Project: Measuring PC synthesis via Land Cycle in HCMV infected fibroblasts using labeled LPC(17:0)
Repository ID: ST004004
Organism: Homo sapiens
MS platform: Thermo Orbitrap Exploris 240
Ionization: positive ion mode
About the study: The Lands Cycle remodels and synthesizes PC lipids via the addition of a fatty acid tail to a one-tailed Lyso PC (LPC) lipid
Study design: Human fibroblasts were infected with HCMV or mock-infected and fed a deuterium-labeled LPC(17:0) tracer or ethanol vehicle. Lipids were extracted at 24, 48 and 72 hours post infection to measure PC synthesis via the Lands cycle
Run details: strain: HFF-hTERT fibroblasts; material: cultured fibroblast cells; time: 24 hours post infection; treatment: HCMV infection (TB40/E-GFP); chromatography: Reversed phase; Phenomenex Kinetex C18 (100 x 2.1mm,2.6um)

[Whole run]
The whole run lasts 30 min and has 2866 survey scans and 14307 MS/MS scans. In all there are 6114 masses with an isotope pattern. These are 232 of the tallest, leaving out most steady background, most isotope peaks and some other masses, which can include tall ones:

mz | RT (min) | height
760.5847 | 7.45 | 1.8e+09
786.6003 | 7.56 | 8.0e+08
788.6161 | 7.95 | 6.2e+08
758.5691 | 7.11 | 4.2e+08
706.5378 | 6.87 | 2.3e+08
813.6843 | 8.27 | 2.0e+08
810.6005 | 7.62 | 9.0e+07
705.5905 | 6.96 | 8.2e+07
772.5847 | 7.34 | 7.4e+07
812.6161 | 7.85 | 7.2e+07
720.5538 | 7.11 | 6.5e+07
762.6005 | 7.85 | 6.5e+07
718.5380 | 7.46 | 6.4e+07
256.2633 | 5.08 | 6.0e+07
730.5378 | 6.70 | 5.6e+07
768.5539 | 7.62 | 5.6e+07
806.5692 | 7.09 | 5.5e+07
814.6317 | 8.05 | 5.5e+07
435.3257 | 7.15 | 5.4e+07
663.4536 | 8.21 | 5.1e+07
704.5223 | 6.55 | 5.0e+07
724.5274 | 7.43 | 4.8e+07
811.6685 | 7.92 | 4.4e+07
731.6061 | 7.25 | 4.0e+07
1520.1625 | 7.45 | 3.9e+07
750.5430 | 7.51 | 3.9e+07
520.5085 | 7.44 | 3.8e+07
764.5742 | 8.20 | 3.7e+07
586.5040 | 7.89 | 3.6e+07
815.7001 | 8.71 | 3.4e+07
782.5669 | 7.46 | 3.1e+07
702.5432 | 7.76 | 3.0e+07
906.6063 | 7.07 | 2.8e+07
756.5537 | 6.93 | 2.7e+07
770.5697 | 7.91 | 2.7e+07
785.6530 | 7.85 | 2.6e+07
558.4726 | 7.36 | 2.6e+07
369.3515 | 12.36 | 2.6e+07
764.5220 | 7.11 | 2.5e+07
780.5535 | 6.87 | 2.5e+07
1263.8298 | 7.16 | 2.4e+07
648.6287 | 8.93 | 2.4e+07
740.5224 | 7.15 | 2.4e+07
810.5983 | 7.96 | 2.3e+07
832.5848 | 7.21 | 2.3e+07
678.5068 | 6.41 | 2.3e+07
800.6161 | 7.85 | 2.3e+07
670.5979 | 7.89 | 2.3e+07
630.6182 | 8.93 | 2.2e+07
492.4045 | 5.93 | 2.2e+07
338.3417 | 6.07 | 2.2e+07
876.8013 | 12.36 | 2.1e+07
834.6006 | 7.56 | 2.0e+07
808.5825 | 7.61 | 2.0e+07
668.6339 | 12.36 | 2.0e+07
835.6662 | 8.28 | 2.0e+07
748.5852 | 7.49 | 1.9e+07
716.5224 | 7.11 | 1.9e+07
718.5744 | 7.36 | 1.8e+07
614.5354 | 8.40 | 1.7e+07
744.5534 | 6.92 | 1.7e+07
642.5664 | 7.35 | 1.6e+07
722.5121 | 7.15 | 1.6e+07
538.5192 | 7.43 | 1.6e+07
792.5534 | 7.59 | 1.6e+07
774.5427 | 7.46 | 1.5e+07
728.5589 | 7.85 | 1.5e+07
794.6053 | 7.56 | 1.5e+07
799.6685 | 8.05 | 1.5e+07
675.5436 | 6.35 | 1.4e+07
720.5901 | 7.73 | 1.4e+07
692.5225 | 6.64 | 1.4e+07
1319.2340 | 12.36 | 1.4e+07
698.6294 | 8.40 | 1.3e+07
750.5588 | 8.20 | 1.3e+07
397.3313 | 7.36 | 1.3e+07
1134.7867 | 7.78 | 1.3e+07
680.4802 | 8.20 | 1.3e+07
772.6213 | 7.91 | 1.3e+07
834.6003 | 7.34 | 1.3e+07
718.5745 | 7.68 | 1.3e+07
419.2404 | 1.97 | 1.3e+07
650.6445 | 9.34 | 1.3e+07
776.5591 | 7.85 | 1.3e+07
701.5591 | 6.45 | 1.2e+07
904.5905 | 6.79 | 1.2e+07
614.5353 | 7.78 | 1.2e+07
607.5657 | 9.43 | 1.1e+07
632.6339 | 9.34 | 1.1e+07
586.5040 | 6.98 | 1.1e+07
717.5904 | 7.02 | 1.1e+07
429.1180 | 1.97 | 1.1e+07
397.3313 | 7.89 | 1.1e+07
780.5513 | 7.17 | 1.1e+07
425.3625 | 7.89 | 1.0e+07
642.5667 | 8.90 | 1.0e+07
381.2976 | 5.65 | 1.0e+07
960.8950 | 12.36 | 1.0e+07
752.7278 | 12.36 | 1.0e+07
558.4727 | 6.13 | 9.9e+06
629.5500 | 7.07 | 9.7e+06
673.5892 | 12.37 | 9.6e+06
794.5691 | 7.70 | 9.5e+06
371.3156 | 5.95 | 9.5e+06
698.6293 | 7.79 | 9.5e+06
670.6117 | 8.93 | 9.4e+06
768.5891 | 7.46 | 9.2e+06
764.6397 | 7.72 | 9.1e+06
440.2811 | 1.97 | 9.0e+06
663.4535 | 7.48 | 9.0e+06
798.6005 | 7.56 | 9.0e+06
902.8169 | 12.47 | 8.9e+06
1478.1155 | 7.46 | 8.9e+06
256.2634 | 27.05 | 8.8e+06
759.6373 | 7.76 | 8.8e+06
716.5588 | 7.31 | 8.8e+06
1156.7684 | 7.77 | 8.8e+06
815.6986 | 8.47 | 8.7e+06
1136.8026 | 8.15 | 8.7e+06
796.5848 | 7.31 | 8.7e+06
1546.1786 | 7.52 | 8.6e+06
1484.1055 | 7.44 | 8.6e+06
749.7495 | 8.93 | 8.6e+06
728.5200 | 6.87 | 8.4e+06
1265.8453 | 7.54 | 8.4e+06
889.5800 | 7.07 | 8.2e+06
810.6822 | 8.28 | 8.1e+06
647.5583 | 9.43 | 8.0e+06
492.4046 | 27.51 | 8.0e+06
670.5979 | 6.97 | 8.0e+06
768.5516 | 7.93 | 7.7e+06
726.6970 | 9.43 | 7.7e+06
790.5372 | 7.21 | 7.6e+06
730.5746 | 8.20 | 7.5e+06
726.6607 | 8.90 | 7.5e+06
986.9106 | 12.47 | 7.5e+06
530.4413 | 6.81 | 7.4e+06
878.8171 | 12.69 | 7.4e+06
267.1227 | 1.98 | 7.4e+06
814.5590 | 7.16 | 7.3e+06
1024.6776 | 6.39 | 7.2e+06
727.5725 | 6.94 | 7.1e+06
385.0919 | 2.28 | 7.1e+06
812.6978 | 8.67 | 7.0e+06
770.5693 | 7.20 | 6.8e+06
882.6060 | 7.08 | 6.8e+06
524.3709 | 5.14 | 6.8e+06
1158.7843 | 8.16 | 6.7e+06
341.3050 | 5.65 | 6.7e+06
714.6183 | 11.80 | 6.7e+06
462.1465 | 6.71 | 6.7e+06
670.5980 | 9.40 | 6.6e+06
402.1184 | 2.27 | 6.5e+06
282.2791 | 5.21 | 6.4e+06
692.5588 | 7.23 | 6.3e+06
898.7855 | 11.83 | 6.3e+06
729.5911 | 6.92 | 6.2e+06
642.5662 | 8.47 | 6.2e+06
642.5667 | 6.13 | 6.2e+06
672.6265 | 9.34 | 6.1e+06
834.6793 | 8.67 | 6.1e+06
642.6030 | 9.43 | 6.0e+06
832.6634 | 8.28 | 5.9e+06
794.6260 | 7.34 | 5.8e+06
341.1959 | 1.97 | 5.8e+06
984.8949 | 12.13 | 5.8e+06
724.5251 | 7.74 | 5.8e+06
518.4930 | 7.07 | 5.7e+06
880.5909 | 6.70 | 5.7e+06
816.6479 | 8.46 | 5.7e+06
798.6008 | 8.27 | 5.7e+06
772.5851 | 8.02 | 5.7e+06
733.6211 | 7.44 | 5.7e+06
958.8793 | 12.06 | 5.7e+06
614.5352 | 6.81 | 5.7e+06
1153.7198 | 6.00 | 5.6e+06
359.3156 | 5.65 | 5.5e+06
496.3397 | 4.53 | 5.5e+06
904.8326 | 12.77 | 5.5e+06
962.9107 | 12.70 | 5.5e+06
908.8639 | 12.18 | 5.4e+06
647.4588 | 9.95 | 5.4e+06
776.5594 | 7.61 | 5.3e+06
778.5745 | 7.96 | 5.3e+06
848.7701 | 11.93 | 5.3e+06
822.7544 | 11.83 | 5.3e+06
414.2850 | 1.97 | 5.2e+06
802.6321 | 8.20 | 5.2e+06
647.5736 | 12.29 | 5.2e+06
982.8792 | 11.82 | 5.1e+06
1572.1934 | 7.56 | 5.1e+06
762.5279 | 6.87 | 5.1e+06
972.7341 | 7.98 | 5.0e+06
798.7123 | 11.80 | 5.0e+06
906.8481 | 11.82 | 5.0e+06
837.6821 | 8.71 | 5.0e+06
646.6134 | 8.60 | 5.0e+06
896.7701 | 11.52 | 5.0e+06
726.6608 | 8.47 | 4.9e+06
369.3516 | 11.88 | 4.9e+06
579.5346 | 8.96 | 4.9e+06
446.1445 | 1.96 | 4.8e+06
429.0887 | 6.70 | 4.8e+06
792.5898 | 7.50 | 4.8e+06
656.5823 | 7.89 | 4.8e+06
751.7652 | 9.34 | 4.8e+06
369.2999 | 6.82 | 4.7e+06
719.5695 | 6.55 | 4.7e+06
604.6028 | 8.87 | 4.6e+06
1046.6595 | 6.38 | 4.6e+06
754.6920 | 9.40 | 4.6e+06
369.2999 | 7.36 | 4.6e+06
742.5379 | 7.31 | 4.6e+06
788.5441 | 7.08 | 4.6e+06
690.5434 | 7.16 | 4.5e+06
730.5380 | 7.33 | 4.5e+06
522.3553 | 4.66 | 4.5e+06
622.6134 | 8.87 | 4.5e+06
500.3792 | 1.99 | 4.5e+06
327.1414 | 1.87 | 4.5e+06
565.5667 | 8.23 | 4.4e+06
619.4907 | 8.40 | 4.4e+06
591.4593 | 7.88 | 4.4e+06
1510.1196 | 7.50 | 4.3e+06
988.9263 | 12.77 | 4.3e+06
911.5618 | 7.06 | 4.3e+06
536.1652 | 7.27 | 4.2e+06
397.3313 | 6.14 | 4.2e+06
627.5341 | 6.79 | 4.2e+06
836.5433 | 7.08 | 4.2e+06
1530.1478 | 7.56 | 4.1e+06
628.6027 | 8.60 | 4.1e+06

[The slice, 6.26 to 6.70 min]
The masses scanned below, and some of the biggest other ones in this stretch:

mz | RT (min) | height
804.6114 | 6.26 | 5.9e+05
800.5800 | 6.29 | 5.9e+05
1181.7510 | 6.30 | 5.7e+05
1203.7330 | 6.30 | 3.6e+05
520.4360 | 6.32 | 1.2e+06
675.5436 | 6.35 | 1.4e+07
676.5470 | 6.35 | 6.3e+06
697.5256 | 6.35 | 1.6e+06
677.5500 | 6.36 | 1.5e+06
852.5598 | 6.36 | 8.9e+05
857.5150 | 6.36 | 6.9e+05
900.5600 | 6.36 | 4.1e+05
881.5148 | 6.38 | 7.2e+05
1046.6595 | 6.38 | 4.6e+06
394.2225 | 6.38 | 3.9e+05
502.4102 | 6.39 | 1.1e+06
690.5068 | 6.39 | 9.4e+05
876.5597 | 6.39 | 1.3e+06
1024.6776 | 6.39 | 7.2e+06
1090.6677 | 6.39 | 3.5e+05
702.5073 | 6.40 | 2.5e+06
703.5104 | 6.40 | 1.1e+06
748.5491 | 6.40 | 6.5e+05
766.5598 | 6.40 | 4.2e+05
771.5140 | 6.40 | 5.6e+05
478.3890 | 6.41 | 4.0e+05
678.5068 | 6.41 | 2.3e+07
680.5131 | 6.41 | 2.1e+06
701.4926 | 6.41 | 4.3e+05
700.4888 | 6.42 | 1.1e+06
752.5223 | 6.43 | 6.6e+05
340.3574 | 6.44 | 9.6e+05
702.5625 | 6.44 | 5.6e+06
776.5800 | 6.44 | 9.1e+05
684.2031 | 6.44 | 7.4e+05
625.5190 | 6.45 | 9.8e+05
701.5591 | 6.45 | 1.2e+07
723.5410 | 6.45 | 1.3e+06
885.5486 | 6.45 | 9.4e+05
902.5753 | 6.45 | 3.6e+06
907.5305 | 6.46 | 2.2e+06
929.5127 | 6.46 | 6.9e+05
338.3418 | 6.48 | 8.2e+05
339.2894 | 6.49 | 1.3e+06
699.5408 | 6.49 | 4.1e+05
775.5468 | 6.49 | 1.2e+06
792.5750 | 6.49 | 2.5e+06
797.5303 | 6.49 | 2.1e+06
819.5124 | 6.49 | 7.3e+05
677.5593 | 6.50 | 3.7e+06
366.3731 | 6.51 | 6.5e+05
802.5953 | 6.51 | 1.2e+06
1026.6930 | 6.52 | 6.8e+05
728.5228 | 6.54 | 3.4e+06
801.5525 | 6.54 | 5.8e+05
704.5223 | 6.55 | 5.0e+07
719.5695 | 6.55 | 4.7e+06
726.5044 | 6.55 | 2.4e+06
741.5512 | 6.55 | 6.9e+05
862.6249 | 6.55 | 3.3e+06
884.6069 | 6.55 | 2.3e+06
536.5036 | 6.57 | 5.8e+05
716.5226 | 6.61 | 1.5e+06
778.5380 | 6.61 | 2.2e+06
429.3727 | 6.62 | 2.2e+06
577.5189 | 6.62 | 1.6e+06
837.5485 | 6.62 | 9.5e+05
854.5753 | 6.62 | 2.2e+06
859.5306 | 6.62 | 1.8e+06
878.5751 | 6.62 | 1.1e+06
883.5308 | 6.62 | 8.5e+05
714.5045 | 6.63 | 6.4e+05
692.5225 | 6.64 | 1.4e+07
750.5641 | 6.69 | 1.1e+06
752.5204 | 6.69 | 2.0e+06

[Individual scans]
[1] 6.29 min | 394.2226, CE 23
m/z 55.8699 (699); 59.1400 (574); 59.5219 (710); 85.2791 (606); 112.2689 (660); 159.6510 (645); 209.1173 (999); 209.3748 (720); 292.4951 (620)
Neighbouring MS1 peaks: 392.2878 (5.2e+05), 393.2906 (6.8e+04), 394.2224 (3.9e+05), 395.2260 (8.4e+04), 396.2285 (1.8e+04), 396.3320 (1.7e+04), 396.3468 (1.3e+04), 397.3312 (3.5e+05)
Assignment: Tentative composition C21H32NO6+. This scan alone may not settle the call.

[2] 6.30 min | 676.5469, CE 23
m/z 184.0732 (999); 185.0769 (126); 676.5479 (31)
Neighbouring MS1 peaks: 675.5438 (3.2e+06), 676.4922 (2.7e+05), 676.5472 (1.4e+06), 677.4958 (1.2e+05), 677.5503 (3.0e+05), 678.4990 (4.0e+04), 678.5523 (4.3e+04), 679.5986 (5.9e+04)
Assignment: Tentatively the lipid SM 32:1;O2 (C37H75N2O6P, [M+H]+). What was isolated is the M+1 isotope of that ion. Estimated probability 0.68.

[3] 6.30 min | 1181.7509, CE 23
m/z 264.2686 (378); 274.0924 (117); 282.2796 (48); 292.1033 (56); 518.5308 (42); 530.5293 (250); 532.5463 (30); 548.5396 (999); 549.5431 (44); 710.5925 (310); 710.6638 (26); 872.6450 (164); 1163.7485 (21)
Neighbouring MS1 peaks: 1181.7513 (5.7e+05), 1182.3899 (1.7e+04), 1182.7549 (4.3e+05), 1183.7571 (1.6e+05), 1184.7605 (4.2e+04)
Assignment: Likely formula C59H108N2O21 ([M+H]+, ion C59H109N2O21+). Some main peaks are unassigned, so the spectrum may be mixed.

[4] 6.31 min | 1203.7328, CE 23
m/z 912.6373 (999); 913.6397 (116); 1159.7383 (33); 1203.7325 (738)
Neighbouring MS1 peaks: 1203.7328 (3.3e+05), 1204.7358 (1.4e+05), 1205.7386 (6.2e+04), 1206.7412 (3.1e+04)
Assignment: Appears at about the same time as scan 3, and together they fit one molecule, C59H108N2O21, as [M+H]+ there and [M+Na]+ here. So this ion is probably C59H108N2NaO21+.
Peaks:
- m/z 1203.7325 C59H108N2NaO21+ precursor
- m/z 912.6373 C48H91NNaO13+

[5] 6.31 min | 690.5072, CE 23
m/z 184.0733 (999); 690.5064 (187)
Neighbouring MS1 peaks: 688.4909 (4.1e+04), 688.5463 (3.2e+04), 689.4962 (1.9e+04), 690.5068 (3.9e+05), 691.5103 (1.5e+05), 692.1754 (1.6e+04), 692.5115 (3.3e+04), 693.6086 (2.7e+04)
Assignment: Tentatively the lipid PC 29:1 (C37H72NO8P, [M+H]+). This scan alone may not settle the call. Estimated probability 0.68.
Peaks:
- m/z 690.5064 C37H73NO8P+ precursor
- m/z 184.0733 C5H15NO4P+

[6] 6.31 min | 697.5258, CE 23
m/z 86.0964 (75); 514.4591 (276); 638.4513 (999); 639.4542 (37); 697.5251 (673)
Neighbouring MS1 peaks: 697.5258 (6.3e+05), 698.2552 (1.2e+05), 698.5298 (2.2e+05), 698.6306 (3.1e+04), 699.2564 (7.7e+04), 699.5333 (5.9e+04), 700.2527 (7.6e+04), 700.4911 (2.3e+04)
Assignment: [M+Na]+ of SM 32:1;O2, C37H75N2O6P. Estimated probability 0.93.
Peaks:
- m/z 697.5251 C37H75N2NaO6P+ precursor
- m/z 638.4513 C34H66NNaO6P+ (loss of C3H9N)
- m/z 514.4591 C32H61NNaO2+
- m/z 86.0964 C5H12N+

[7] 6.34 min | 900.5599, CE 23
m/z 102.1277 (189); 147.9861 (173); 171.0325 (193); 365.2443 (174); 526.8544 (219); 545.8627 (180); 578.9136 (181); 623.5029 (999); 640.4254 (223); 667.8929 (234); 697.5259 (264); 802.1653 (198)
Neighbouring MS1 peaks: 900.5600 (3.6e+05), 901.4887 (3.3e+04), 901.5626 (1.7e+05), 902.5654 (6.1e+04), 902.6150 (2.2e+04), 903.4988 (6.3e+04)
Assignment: Tentative composition C47H83NO13P+. Estimated probability 0.79.
Peaks:
- m/z 697.5259 C40H73O9+
- m/z 623.5029 C41H67O4+
- m/z 365.2443 C18H38O5P+

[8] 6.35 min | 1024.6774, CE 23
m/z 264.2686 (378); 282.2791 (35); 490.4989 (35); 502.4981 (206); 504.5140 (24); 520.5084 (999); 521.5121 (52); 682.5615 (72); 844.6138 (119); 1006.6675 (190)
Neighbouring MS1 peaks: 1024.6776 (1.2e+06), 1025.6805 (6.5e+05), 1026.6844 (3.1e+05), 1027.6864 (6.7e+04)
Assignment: Composition C52H98NO18+; not identified further. Some main peaks are unassigned, so the spectrum may be mixed.

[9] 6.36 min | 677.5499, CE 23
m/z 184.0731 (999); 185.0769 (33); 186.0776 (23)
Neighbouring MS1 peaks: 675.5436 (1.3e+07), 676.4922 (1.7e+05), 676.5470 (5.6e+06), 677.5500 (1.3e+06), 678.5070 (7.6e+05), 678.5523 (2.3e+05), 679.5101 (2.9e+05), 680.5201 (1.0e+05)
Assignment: Tentatively the lipid SM 32:1;O2 (C37H75N2O6P, [M+H]+). What was isolated is the M+2 isotope of that ion. Estimated probability 0.67.

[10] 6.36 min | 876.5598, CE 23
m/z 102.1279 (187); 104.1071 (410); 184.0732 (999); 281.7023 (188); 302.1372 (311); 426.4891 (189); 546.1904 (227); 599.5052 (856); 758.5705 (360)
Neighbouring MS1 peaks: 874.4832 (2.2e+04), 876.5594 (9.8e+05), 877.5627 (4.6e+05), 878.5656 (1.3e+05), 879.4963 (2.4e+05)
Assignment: Tentative composition C45H83NO13P+. Estimated probability 0.74.
Peaks:
- m/z 758.5705 C42H81NO8P+
- m/z 184.0732 C5H15NO4P+

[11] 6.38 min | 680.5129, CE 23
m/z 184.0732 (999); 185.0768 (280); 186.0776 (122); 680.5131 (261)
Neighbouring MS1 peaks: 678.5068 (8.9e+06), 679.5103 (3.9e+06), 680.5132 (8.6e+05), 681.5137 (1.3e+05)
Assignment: Tentatively the lipid PC 28:0 (C36H72NO8P, [M+H]+). What was isolated is the M+2 isotope of that ion. Estimated probability 0.65.

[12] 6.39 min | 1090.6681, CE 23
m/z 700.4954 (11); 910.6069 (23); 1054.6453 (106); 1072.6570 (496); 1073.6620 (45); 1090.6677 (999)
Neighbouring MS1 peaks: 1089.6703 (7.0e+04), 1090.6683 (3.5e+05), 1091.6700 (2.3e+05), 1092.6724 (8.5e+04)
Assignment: Likely formula C60H91N5O13 ([M+H]+, ion C60H92N5O13+). This scan alone may not settle the call. Estimated probability 0.71.
Chance of each structure for C60H91N5O13 [M+H]+:
- Sanglifehrin A, CCC1CC(C)C2(NC1=O)OC(CC(O)C(C)CCC=CC=C(C)C1CC=CC=CC(O)C(C)C(O)C(CCC(C)=O)C(=O)NC(C(C)C)C(=O)NC(Cc3cccc(O)c3)C(=O)N3CCCC(N3)C(=O)O1)C(C)C(O)C2C (0.17)
- CCC1CC(C)C2(NC1=O)OC(CC(O)C(C)CCC=CC=C(C)C1CC=CC(O)CC(O)C(C)C(O)C(CCC(C)=O)C(=O)NC(C(C)C)C(=O)NC(Cc3cccc(O)c3)C(=O)N3CCCC(N3)C(=O)O1)C(C)C=C2C (0.08)
- CCC1CC(C)C2(NC1=O)OC(CC(O)C(C)CCC=CC(O)C(C)C1CC=CC=CC(O)C(C)C(O)C(CCC(C)=O)C(=O)NC(C(C)C)C(=O)NC(Cc3cccc(O)c3)C(=O)N3CCCC(N3)C(=O)O1)C(C)C=C2C (0.06)
- CCC1CC(C)C2(NC1=O)OC(CC(O)C(C)CCC(O)CC=C(C)C1CC=CC=CC(O)C(C)C(O)C(CCC(C)=O)C(=O)NC(C(C)C)C(=O)NC(Cc3cccc(O)c3)C(=O)N3CCCC(N3)C(=O)O1)C(C)C=C2C (0.05)
- CCC1CC(C)C2(NC1=O)OC(CC(O)C(C)CCC=CC=C(C)C1CC=CC=CC(O)C(C)C(O)C(CCC(C)=O)C(=O)NC(C(C)C)C(=O)NC(c3ccc(C)c(O)c3)C(=O)N3CCCC(N3)C(=O)O1)C(C)C(O)C2C (0.05)
- something else (0.59)
Peaks:
- m/z 1090.6677 C60H92N5O13+ precursor
- m/z 1072.6570 C60H90N5O12+ (loss of H2O)
- m/z 1054.6453 C60H88N5O11+ (loss of 2 H2O)

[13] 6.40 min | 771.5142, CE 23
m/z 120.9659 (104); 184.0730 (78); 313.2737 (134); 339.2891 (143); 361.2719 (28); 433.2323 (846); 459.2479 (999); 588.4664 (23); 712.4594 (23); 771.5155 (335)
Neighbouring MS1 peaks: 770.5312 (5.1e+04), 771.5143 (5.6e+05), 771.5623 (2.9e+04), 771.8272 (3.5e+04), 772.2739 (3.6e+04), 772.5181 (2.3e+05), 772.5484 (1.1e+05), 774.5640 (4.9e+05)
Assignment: Tentative composition C40H77NaO10P+.
Peaks:
- m/z 771.5155 C40H77NaO10P+ precursor
- m/z 459.2479 C21H41NaO7P+
- m/z 433.2323 C19H39NaO7P+
- m/z 339.2891 C21H39O3+
- m/z 313.2737 C19H37O3+

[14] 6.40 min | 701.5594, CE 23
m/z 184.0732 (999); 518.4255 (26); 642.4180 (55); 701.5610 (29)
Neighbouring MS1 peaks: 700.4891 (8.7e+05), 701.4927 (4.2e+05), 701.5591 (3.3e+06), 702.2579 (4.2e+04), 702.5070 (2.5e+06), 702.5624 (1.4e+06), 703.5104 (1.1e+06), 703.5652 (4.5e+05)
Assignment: Level 3: SM 34:2;O2 | C39H77N2O6P | [M+H]+. Sum composition; the individual chains are not resolved.
Peaks:
- m/z 701.5610 C39H78N2O6P+ precursor
- m/z 184.0732 C5H15NO4P+

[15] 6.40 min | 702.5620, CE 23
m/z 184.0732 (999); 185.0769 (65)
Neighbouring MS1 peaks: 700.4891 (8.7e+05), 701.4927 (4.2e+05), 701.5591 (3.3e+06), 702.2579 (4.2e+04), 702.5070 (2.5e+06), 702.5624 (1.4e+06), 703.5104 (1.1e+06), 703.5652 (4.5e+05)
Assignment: [M+H]+ of SM 34:2;O2, C39H77N2O6P. What was isolated is the M+1 isotope of that ion. Estimated probability 0.91. The spectrum may be mixed.

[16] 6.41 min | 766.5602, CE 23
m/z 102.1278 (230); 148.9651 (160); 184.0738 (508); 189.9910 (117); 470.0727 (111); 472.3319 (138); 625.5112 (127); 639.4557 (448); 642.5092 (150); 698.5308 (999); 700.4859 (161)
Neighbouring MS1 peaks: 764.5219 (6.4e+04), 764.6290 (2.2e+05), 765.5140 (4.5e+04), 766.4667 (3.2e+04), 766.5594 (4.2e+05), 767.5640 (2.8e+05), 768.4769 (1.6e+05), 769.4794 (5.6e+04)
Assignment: Tentative composition C40H81NO10P+. This scan alone may not settle the call. Estimated probability 0.77.
Peaks:
- m/z 698.5308 C36H77NO9P+ (loss of C4H4O)
- m/z 184.0738 C5H15NO4P+
- m/z 102.1278 C6H16N+

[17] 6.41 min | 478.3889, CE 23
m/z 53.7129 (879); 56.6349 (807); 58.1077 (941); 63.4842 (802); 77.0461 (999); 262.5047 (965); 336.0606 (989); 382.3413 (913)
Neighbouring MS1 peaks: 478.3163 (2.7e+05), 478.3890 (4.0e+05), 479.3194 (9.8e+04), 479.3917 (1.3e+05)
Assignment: Tentative composition C29H52NO4+. Some main peaks are unassigned, so the spectrum may be mixed.

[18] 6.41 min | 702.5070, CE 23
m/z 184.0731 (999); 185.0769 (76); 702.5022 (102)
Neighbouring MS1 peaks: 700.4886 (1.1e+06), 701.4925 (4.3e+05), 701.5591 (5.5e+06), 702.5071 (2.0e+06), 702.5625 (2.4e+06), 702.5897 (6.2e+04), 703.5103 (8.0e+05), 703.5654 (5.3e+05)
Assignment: Probably PC 30:2, C38H72NO8P, as [M+H]+. Estimated probability 0.87. The spectrum may be mixed.
Peaks:
- m/z 702.5022 C38H73NO8P+ precursor
- m/z 184.0731 C5H15NO4P+

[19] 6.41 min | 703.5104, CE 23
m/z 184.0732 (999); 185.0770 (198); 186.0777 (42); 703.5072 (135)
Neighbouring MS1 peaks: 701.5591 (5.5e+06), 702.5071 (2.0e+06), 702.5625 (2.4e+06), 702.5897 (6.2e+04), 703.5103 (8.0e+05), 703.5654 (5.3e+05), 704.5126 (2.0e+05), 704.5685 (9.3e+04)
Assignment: [M+H]+ of PC 30:2, C38H72NO8P. What was isolated is the M+1 isotope of that ion. Estimated probability 0.93.

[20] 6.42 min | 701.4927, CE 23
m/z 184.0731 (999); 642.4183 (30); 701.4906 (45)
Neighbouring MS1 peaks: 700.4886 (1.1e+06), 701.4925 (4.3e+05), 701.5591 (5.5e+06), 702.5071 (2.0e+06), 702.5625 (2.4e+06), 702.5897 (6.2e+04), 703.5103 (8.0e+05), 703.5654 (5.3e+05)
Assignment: Tentative composition C36H72NNaO8P+. What was isolated is the M+1 isotope of that ion. Estimated probability 0.76. The spectrum may be mixed.

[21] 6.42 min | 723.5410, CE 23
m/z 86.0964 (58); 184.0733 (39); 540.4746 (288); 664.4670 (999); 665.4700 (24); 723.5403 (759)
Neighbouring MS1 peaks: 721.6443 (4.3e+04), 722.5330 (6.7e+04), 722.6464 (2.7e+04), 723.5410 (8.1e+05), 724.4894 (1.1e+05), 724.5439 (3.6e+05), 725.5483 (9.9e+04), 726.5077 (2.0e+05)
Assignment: Comes out with scan 14, and together they fit one molecule, C39H77N2O6P, as [M+H]+ there and [M+Na]+ here. Tentatively the lipid SM 34:2;O2 (C39H77N2O6P, [M+Na]+). Estimated probability 0.55.
Peaks:
- m/z 723.5403 C39H77N2NaO6P+ precursor
- m/z 664.4670 C36H68NNaO6P+ (loss of C3H9N)
- m/z 540.4746 C34H63NNaO2+
- m/z 86.0964 C5H12N+

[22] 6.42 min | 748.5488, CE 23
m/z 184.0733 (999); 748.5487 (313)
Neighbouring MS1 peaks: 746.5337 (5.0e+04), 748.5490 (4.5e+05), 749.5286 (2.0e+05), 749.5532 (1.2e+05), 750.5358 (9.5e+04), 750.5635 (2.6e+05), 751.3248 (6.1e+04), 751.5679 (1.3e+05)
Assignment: Likely formula C40H78NO9P ([M+H]+, ion C40H79NO9P+). Estimated probability 0.79.
Peaks:
- m/z 748.5487 C40H79NO9P+ precursor
- m/z 184.0733 C5H15NO4P+

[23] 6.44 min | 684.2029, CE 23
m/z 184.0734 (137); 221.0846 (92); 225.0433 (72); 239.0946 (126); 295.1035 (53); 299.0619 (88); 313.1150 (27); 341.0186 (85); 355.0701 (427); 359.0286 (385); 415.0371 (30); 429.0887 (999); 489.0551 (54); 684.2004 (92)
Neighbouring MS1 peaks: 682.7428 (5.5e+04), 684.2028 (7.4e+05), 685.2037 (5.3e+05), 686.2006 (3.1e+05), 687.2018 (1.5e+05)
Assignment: Reads as siloxane background ion. Estimated probability 0.95.

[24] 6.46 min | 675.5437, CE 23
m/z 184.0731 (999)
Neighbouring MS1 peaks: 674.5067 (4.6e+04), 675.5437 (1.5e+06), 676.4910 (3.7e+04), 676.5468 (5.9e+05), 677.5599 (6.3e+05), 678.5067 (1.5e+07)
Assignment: Comes out with scan 6, and the two masses fit one molecule, C37H75N2O6P, as [M+Na]+ there and [M+H]+ here. That would make the ion C37H76N2O6P+.
Peaks:
- m/z 184.0731 C5H15NO4P+

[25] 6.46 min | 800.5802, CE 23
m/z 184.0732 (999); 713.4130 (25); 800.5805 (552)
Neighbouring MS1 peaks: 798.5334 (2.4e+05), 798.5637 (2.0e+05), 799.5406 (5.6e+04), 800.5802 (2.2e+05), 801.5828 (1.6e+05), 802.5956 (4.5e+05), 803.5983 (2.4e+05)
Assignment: Probably PC 36:3;O, C44H82NO9P, as [M+H]+. Estimated probability 0.72.
Peaks:
- m/z 800.5805 C44H83NO9P+ precursor
- m/z 184.0732 C5H15NO4P+

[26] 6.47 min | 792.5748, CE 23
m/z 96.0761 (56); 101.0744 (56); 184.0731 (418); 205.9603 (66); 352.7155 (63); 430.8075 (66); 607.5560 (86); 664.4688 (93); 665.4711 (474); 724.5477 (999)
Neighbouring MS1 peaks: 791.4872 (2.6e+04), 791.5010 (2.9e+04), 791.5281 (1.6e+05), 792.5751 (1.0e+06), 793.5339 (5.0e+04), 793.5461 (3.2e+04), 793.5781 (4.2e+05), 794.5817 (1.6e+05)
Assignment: Tentative composition C42H83NO10P+. Estimated probability 0.77.
Peaks:
- m/z 724.5477 C38H79NO9P+ (loss of C4H4O)
- m/z 184.0731 C5H15NO4P+

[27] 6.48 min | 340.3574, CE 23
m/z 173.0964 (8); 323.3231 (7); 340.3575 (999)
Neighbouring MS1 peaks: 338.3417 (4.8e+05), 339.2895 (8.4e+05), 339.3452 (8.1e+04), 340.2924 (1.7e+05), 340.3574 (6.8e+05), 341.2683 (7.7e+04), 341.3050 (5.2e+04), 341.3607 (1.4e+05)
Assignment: Composition C22H46NO+; not identified further. This scan alone may not settle the call.

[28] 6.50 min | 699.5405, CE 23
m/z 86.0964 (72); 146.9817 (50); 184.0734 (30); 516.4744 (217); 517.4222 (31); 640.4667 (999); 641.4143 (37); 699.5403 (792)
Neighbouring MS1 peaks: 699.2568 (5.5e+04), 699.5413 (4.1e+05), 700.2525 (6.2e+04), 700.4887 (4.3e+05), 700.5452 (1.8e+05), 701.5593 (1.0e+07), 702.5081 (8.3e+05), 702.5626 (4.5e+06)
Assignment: Likely formula C37H77N2O6P ([M+Na]+, ion C37H77N2NaO6P+). Estimated probability 0.94.
Peaks:
- m/z 699.5403 C37H77N2NaO6P+ precursor
- m/z 640.4667 C34H68NNaO6P+ (loss of C3H9N)
- m/z 516.4744 C32H63NNaO2+
- m/z 146.9817 C2H5NaO4P+
- m/z 86.0964 C5H12N+

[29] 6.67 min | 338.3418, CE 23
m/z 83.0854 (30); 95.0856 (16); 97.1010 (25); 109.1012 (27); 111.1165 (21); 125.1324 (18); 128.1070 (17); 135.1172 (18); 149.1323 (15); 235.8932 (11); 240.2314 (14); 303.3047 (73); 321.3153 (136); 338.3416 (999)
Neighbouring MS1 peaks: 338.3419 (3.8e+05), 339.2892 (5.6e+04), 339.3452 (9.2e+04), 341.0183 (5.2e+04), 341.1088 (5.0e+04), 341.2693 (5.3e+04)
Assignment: Likely formula C22H43NO ([M+H]+, ion C22H44NO+). Estimated probability 0.94. Likely class: Fatty Acyls.
Peaks:
- m/z 338.3416 C22H44NO+ precursor
- m/z 321.3153 C22H41O+ (loss of NH3)
- m/z 303.3047 C22H39+ (loss of H2O + NH3)
- m/z 240.2314 C15H30NO+ (loss of C7H14)
- m/z 149.1323 C11H17+
- m/z 135.1172 C10H15+
- m/z 128.1070 C7H14NO+
- m/z 125.1324 C9H17+
- m/z 111.1165 C8H15+
- m/z 109.1012 C8H13+
- m/z 97.1010 C7H13+
- m/z 95.0856 C7H11+
- m/z 83.0854 C6H11+

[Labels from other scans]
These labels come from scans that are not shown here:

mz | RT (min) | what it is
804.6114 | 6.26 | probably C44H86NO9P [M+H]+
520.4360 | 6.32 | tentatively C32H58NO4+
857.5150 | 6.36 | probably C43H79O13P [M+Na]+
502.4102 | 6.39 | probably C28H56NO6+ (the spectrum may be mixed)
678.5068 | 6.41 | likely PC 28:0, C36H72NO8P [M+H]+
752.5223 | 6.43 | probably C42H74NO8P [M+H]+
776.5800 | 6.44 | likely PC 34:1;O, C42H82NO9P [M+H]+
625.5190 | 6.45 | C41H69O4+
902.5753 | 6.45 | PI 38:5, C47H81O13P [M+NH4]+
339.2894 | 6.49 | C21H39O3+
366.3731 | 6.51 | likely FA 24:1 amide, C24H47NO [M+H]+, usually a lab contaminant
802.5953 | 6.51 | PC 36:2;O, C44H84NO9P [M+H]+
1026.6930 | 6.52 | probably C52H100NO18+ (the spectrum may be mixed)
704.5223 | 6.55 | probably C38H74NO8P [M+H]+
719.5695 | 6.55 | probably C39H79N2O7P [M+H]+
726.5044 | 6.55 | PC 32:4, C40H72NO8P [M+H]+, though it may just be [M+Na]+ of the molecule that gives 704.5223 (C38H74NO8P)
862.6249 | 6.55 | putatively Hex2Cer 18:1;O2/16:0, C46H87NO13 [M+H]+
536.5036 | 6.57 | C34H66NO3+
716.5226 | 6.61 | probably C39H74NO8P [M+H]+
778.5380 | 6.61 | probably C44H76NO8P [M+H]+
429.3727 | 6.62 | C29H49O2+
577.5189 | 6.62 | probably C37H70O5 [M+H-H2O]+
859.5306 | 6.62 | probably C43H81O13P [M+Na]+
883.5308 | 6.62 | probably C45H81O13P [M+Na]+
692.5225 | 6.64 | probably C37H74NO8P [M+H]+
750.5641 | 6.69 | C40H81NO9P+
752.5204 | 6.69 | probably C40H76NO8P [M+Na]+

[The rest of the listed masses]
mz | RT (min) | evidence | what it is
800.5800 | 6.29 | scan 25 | likely PC 36:3;O, C44H82NO9P [M+H]+
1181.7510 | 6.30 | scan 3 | probably C59H108N2O21 [M+H]+ (the spectrum may be mixed)
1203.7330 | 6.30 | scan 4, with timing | probably [M+Na]+ of the molecule that gives 1181.7510 (C59H108N2O21)
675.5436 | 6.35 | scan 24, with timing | probably [M+H]+ of the molecule that gives 697.5256 (SM 32:1;O2)
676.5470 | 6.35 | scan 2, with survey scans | probably an isotope peak of 675.5436
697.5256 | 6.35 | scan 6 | SM 32:1;O2, C37H75N2O6P [M+Na]+
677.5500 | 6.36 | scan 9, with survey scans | probably an isotope peak of 675.5436
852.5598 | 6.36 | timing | probably [M+NH4]+ of the molecule that gives 857.5150 (C43H79O13P)
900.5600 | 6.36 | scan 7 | tentatively C47H83NO13P+
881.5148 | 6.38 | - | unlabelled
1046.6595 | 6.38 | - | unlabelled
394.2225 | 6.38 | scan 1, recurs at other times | tentatively C21H32NO6+ (perhaps background, or a peak's tail)
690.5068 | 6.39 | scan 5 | tentatively PC 29:1, C37H72NO8P [M+H]+
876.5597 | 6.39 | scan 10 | tentatively C45H83NO13P+
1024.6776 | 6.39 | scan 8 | probably C52H98NO18+ (the spectrum may be mixed)
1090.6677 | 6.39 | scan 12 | probably C60H91N5O13 [M+H]+
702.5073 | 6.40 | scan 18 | likely PC 30:2, C38H72NO8P [M+H]+ (the spectrum may be mixed)
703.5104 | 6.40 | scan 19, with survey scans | probably an isotope peak of 702.5073
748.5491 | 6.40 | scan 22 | probably C40H78NO9P [M+H]+
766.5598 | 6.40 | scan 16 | tentatively C40H81NO10P+
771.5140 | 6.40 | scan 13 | tentatively C40H77NaO10P+
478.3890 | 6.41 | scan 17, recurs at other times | tentatively C29H52NO4+ (the spectrum may be mixed) (perhaps background, or a peak's tail)
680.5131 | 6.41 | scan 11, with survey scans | probably an isotope peak of 678.5068
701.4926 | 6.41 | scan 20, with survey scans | probably an isotope peak of 700.4888
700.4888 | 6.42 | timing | probably [M+Na]+ of the molecule that gives 678.5068 (likely PC 28:0)
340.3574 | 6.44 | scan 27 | probably C22H46NO+
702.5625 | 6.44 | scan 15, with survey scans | probably an isotope peak of 701.5591
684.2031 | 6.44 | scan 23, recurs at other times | probably a siloxane background ion (perhaps background, or a peak's tail)
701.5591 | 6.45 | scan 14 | SM 34:2;O2, C39H77N2O6P [M+H]+
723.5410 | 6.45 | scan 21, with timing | probably [M+Na]+ of the molecule that gives 701.5591 (SM 34:2;O2)
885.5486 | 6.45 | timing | probably [M+H]+ of the molecule that gives 902.5753 (PI 38:5)
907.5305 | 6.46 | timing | probably [M+Na]+ of the molecule that gives 902.5753 (PI 38:5)
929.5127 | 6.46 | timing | probably [M+2Na-H]+ of the molecule that gives 902.5753 (PI 38:5)
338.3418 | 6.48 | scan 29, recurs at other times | probably C22H43NO [M+H]+ (perhaps background, or a peak's tail)
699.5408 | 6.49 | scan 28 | probably C37H77N2O6P [M+Na]+
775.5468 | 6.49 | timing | probably [M+H]+ of the molecule that gives 792.5750 (tentatively C42H79O10P)
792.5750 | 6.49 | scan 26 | tentatively C42H83NO10P+, which with 775.5468, 797.5303 and 819.5124 fits [M+NH4]+ of C42H79O10P
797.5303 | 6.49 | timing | probably [M+Na]+ of the molecule that gives 792.5750 (tentatively C42H79O10P)
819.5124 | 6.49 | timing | probably [M+2Na-H]+ of the molecule that gives 792.5750 (tentatively C42H79O10P)
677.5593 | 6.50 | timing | probably [M+H]+ of the molecule that gives 699.5408 (C37H77N2O6P)
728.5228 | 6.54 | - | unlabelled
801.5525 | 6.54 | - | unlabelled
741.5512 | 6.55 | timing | probably [M+Na]+ of the molecule that gives 719.5695 (C39H79N2O7P)
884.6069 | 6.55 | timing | probably [M+Na]+ of the molecule that gives 862.6249 (putatively Hex2Cer 18:1;O2/16:0)
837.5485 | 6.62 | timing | probably [M+H]+ of the molecule that gives 859.5306 (C43H81O13P)
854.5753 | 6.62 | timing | probably [M+NH4]+ of the molecule that gives 859.5306 (C43H81O13P)
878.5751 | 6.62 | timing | probably [M+NH4]+ of the molecule that gives 883.5308 (C45H81O13P)
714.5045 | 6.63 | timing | probably [M+Na]+ of the molecule that gives 692.5225 (C37H74NO8P)

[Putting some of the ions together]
- At 6.30 min, 2 masses probably come from one molecule, C59H108N2O21: 1181.7510 [M+H]+ and 1203.7330 [M+Na]+.
- At 6.35 min, 2 masses probably come from one molecule, SM 32:1;O2 (C37H75N2O6P): 697.5256 [M+Na]+ and 675.5436 [M+H]+.
- At 6.36 min, 2 masses probably come from one molecule, C43H79O13P: 857.5150 [M+Na]+ and 852.5598 [M+NH4]+.
- At 6.41 min, 2 masses probably come from one molecule, likely PC 28:0 (C36H72NO8P): 678.5068 [M+H]+ and 700.4888 [M+Na]+.
- At 6.45 min, 2 masses probably come from one molecule, SM 34:2;O2 (C39H77N2O6P): 701.5591 [M+H]+ and 723.5410 [M+Na]+.
- At 6.45 min, 4 masses probably come from one molecule, PI 38:5 (C47H81O13P): 902.5753 [M+NH4]+, 885.5486 [M+H]+, 907.5305 [M+Na]+ and 929.5127 [M+2Na-H]+.
- At 6.49 min, 2 masses probably come from one molecule, C37H77N2O6P: 699.5408 [M+Na]+ and 677.5593 [M+H]+.
- At 6.49 min, 4 masses probably come from one molecule, C42H79O10P: 792.5750 [M+NH4]+, 775.5468 [M+H]+, 797.5303 [M+Na]+ and 819.5124 [M+2Na-H]+.
- At 6.55 min, 2 masses probably come from one molecule, putatively Hex2Cer 18:1;O2/16:0 (C46H87NO13): 862.6249 [M+H]+ and 884.6069 [M+Na]+.
- At 6.55 min, 2 masses probably come from one molecule, C39H79N2O7P: 719.5695 [M+H]+ and 741.5512 [M+Na]+.
- At 6.62 min, 3 masses probably come from one molecule, C43H81O13P: 859.5306 [M+Na]+, 837.5485 [M+H]+ and 854.5753 [M+NH4]+.
- At 6.62 min, 2 masses probably come from one molecule, C45H81O13P: 883.5308 [M+Na]+ and 878.5751 [M+NH4]+.
- At 6.64 min, 2 masses probably come from one molecule, C37H74NO8P: 692.5225 [M+H]+ and 714.5045 [M+Na]+.